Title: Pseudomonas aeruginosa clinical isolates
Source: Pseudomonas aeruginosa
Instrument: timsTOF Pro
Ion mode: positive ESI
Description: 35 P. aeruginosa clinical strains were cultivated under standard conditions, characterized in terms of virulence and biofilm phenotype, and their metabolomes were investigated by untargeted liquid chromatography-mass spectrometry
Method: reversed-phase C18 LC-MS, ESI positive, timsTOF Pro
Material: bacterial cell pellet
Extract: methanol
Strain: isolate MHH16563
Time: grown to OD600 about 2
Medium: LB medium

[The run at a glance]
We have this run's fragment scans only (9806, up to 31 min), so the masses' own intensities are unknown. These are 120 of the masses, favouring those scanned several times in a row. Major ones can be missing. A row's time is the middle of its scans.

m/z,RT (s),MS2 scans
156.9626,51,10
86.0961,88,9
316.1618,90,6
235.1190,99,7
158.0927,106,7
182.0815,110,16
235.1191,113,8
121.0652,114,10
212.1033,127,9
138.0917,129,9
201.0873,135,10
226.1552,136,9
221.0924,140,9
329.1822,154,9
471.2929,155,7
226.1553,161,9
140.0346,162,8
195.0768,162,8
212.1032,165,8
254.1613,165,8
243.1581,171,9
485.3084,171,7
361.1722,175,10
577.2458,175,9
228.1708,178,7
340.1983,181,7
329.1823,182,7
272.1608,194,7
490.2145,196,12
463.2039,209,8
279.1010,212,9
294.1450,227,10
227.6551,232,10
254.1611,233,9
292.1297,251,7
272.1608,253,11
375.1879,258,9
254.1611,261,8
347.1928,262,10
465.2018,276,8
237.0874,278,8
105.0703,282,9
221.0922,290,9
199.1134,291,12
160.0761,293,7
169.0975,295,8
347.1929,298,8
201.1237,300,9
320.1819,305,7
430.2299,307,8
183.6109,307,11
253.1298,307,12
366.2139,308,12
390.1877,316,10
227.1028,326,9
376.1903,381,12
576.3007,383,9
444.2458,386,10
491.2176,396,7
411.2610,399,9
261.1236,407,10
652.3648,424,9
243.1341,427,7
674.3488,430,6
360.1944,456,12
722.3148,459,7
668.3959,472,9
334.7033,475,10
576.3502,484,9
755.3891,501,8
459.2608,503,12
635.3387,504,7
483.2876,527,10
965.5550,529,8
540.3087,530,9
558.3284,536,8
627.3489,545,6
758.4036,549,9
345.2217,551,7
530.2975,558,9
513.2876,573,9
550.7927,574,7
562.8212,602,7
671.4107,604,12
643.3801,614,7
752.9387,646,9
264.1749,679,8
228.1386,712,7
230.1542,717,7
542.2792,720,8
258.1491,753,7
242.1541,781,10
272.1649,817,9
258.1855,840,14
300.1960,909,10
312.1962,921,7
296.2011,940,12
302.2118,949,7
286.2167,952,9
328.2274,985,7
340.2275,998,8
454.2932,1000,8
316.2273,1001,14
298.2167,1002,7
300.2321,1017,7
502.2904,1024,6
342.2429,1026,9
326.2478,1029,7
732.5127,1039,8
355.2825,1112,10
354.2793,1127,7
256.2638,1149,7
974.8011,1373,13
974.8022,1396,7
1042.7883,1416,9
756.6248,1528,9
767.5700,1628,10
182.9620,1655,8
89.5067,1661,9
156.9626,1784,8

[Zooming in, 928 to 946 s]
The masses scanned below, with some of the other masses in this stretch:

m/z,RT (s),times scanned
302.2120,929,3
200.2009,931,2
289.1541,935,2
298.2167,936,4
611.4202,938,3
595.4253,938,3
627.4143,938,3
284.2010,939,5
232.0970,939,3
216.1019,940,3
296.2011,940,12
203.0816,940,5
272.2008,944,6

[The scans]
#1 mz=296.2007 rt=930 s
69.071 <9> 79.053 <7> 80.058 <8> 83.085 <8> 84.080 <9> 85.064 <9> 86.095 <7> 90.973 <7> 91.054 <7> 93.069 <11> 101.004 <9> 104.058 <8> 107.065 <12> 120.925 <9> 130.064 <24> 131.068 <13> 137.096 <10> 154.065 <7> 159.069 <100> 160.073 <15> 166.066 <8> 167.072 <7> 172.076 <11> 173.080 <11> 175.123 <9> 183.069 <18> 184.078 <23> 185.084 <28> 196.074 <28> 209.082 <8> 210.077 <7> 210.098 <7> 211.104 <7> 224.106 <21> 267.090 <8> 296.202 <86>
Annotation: Tentative composition C20H26NO+.

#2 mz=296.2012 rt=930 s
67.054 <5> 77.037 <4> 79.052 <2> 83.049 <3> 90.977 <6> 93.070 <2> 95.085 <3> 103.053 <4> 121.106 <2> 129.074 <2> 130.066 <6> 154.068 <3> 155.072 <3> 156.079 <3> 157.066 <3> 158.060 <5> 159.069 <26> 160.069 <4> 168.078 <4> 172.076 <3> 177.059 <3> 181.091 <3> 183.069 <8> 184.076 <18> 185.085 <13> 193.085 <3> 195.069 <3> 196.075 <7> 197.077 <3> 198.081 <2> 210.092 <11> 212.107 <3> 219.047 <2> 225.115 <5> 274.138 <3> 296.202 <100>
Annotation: Fragments with one fitting formula: 130.066 C9H8N+, 95.085 C7H11+, 93.070 C7H9+, 67.054 C5H7+.

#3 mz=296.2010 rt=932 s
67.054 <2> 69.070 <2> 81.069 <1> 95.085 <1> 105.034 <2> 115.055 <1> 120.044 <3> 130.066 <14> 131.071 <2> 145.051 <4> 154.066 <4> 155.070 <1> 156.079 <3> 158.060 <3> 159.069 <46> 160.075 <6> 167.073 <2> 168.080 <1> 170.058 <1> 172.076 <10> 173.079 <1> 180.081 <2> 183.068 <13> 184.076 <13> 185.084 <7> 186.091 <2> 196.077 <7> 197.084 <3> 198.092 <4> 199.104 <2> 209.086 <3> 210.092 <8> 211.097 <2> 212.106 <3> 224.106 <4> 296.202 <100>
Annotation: Tentative composition C20H26NO+. Likely class: Quinolines and derivatives.
Annotated peaks: 296.202 = C20H26NO+ precursor; 210.092 = C14H12NO+ loss of C6H14; 198.092 = C13H12NO+ loss of C7H14; 196.077 = C13H10NO+; 185.084 = C12H11NO+•; 184.076 = C12H10NO+; 183.068 = C12H9NO+•; 172.076 = C11H10NO+; 160.075 = C10H10NO+; 159.069 = C10H9NO+•; 158.060 = C10H8NO+; 154.066 = C11H8N+; 130.066 = C9H8N+; 120.044 = C7H6NO+

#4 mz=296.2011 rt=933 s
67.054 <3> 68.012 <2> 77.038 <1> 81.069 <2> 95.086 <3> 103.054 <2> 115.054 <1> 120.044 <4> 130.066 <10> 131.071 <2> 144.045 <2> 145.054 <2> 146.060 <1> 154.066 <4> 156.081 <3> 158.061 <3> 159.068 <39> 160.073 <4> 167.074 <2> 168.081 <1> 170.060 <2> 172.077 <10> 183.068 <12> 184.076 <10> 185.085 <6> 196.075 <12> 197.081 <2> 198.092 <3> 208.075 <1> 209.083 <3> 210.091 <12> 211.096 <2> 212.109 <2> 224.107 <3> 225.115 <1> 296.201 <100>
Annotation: Tentative composition C20H26NO+.
Annotated peaks: 296.201 = C20H26NO+ precursor; 224.107 = C15H14NO+ loss of C5H12; 210.091 = C14H12NO+ loss of C6H14; 198.092 = C13H12NO+ loss of C7H14; 196.075 = C13H10NO+; 185.085 = C12H11NO+•; 184.076 = C12H10NO+; 183.068 = C12H9NO+•; 172.077 = C11H10NO+; 170.060 = C11H8NO+; 159.068 = C10H9NO+•; 158.061 = C10H8NO+; 156.081 = C11H10N+; 154.066 = C11H8N+; 144.045 = C9H6NO+; 130.066 = C9H8N+; 120.044 = C7H6NO+; 95.086 = C7H11+; 81.069 = C6H9+; 67.054 = C5H7+

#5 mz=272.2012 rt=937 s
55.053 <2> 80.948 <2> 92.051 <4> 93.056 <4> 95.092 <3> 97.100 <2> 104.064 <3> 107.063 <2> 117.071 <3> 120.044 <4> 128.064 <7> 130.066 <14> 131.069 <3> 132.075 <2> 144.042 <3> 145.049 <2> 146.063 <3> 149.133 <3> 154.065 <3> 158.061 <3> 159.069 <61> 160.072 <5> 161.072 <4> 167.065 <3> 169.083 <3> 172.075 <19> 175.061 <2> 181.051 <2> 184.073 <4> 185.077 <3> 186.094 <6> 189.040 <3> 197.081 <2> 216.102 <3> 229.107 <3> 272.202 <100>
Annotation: C18H26NO+; most likely C18H25NO as [M+H]+. No structure assigned. This scan alone may not settle the call.
Annotated peaks: 272.202 = C18H26NO+ precursor; 172.075 = C11H10NO+; 159.069 = C10H9NO+•; 149.133 = C11H17+; 130.066 = C9H8N+; 120.044 = C7H6NO+
Candidates for C18H25NO [M+H]+, with the chance of each: 2-Nonylquinolin-4(1h)-One, CCCCCCCCCc1cc(=O)c2ccccc2[nH]1, p=0.13; other, p=0.87

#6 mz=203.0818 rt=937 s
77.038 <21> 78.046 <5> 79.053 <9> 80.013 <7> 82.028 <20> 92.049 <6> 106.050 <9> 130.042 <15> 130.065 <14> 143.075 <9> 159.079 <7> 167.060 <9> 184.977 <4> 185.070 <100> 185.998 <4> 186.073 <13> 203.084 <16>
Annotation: Likely Vasicinone, O=c1c2ccccc2nc2n1CCC2O (C11H10N2O2, [M+H]+). This scan alone may not settle the call.
Annotated peaks: 203.084 = C11H11N2O2+ precursor; 185.070 = C11H9N2O+ loss of H2O; 167.060 = C11H7N2+ loss of 2 H2O; 130.065 = C9H8N+ loss of C2H3NO2; 130.042 = C9H6O+•; 92.049 = C6H6N+; 82.028 = C4H4NO+; 80.013 = C4H2NO+; 77.038 = C6H5+ phenyl
Candidates for C11H10N2O2 [M+H]+, with the chance of each: Vasicinone, O=c1c2ccccc2nc2n1CCC2O, p=0.82; other, p=0.18

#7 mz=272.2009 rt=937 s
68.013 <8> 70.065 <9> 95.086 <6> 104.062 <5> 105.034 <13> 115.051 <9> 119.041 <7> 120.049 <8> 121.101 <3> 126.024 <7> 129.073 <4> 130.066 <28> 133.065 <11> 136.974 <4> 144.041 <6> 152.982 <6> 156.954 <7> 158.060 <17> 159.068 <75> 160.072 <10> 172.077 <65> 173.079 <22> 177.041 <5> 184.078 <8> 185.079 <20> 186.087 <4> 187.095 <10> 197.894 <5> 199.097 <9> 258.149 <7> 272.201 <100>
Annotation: C18H26NO+; most likely C18H25NO as [M+H]+. No structure assigned. This scan alone may not settle the call.
Annotated peaks: 272.201 = C18H26NO+ precursor; 172.077 = C11H10NO+; 159.068 = C10H9NO+•; 158.060 = C10H8NO+; 133.065 = C9H9O+; 130.066 = C9H8N+; 121.101 = C9H13+; 105.034 = C7H5O+; 95.086 = C7H11+; 70.065 = C4H8N+; 68.013 = C3H2NO+
Candidates for C18H25NO [M+H]+, with the chance of each: 2-Nonylquinolin-4(1h)-One, CCCCCCCCCc1cc(=O)c2ccccc2[nH]1, p=0.13; other, p=0.87

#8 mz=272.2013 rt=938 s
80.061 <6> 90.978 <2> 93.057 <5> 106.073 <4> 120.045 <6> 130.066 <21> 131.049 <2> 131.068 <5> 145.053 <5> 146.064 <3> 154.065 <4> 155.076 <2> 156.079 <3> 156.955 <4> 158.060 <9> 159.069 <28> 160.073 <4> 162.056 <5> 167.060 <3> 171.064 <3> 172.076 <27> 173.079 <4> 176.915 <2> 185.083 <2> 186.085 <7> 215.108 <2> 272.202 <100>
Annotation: C18H26NO+; most likely C18H25NO as [M+H]+. No structure assigned. This scan alone may not settle the call.
Annotated peaks: 272.202 = C18H26NO+ precursor; 172.076 = C11H10NO+; 159.069 = C10H9NO+•; 158.060 = C10H8NO+; 145.053 = C9H7NO+•; 131.049 = C9H7O+; 130.066 = C9H8N+; 120.045 = C7H6NO+; 93.057 = C6H7N+•
Candidates for C18H25NO [M+H]+, with the chance of each: 2-Nonylquinolin-4(1h)-One, CCCCCCCCCc1cc(=O)c2ccccc2[nH]1, p=0.13; other, p=0.87

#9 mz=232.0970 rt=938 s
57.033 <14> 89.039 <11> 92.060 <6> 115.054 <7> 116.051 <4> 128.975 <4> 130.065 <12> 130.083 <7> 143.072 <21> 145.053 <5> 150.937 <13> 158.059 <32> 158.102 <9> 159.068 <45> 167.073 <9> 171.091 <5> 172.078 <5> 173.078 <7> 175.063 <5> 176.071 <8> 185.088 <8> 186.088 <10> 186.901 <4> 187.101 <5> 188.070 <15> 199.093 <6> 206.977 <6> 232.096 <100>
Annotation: C13H14NO3+; most likely C13H13NO3 as [M+H]+. No structure assigned.

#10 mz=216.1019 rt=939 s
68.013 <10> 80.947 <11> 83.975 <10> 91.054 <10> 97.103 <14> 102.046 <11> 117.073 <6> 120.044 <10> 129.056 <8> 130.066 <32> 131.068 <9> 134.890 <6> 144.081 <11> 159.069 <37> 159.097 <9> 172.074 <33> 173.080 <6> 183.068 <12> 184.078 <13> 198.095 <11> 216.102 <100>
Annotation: C13H14NO2+; most likely C13H13NO2 as [M+H]+. No structure assigned.

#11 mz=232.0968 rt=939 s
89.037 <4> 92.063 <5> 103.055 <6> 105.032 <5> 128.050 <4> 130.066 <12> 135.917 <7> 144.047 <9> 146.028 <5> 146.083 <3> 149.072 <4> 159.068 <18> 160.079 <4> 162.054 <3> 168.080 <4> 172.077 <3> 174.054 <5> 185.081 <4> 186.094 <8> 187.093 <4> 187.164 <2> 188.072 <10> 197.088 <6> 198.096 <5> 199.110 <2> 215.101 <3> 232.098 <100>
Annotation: C13H14NO3+; most likely C13H13NO3 as [M+H]+. No structure assigned.

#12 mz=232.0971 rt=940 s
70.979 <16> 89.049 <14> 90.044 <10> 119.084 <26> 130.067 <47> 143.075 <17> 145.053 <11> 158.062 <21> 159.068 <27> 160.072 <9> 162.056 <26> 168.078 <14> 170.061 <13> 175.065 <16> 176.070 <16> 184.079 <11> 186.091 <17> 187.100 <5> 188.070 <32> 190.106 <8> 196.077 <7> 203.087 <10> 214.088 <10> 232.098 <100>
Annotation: The ion is C13H14NO3+.

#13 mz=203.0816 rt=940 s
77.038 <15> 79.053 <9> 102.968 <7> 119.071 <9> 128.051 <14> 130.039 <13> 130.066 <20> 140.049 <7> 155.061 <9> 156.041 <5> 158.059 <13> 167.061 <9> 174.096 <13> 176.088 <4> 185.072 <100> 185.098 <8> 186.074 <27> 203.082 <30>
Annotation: Likely Vasicinone, O=c1c2ccccc2nc2n1CCC2O (C11H10N2O2, [M+H]+). This scan alone may not settle the call.
Annotated peaks: 203.082 = C11H11N2O2+ precursor; 185.072 = C11H9N2O+ loss of H2O; 167.061 = C11H7N2+ loss of 2 H2O; 155.061 = C10H7N2+ loss of CH4O2; 140.049 = C10H6N+ loss of CH5NO2; 130.066 = C9H8N+ loss of C2H3NO2; 77.038 = C6H5+ phenyl
Candidates for C11H10N2O2 [M+H]+, with the chance of each: Vasicinone, O=c1c2ccccc2nc2n1CCC2O, p=0.83; other, p=0.17

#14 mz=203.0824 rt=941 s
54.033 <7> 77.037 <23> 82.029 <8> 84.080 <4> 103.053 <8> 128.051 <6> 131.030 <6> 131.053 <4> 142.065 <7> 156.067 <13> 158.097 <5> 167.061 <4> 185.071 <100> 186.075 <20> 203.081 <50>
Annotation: Likely Vasicinone, O=c1c2ccccc2nc2n1CCC2O (C11H10N2O2, [M+H]+). This scan alone may not settle the call.
Annotated peaks: 203.081 = C11H11N2O2+ precursor; 185.071 = C11H9N2O+ loss of H2O; 167.061 = C11H7N2+ loss of 2 H2O; 142.065 = C10H8N+ loss of CH3NO2; 82.029 = C4H4NO+
Candidates for C11H10N2O2 [M+H]+, with the chance of each: Vasicinone, O=c1c2ccccc2nc2n1CCC2O, p=0.81; other, p=0.19

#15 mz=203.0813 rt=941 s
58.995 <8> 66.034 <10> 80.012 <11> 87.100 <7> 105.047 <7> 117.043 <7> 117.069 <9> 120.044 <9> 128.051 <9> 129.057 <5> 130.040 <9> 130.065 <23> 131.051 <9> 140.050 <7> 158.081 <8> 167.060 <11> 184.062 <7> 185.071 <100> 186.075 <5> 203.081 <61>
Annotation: Likely Vasicinone, O=c1c2ccccc2nc2n1CCC2O (C11H10N2O2, [M+H]+).
Annotated peaks: 203.081 = C11H11N2O2+ precursor; 185.071 = C11H9N2O+ loss of H2O; 167.060 = C11H7N2+ loss of 2 H2O; 140.050 = C10H6N+ loss of CH5NO2; 130.065 = C9H8N+ loss of C2H3NO2; 120.044 = C7H6NO+ loss of C4H5NO; 117.069 = C9H9+ loss of C2H2N2O2; 66.034 = C4H4N+
Candidates for C11H10N2O2 [M+H]+, with the chance of each: Vasicinone, O=c1c2ccccc2nc2n1CCC2O, p=0.84; other, p=0.16

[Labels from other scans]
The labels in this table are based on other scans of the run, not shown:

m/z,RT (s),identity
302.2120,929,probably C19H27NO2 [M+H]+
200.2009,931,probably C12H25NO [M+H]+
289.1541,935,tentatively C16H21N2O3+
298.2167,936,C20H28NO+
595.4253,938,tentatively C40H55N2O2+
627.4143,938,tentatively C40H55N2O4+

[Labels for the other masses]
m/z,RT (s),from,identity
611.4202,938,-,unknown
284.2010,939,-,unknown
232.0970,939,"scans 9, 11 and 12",probably C13H13NO3 [M+H]+
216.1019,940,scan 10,probably C13H13NO2 [M+H]+
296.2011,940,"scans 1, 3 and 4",tentatively C20H26NO+
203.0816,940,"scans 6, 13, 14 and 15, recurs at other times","likely Vasicinone, C11H10N2O2 [M+H]+ (perhaps background, or a peak's tail)"
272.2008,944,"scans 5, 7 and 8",probably C18H25NO [M+H]+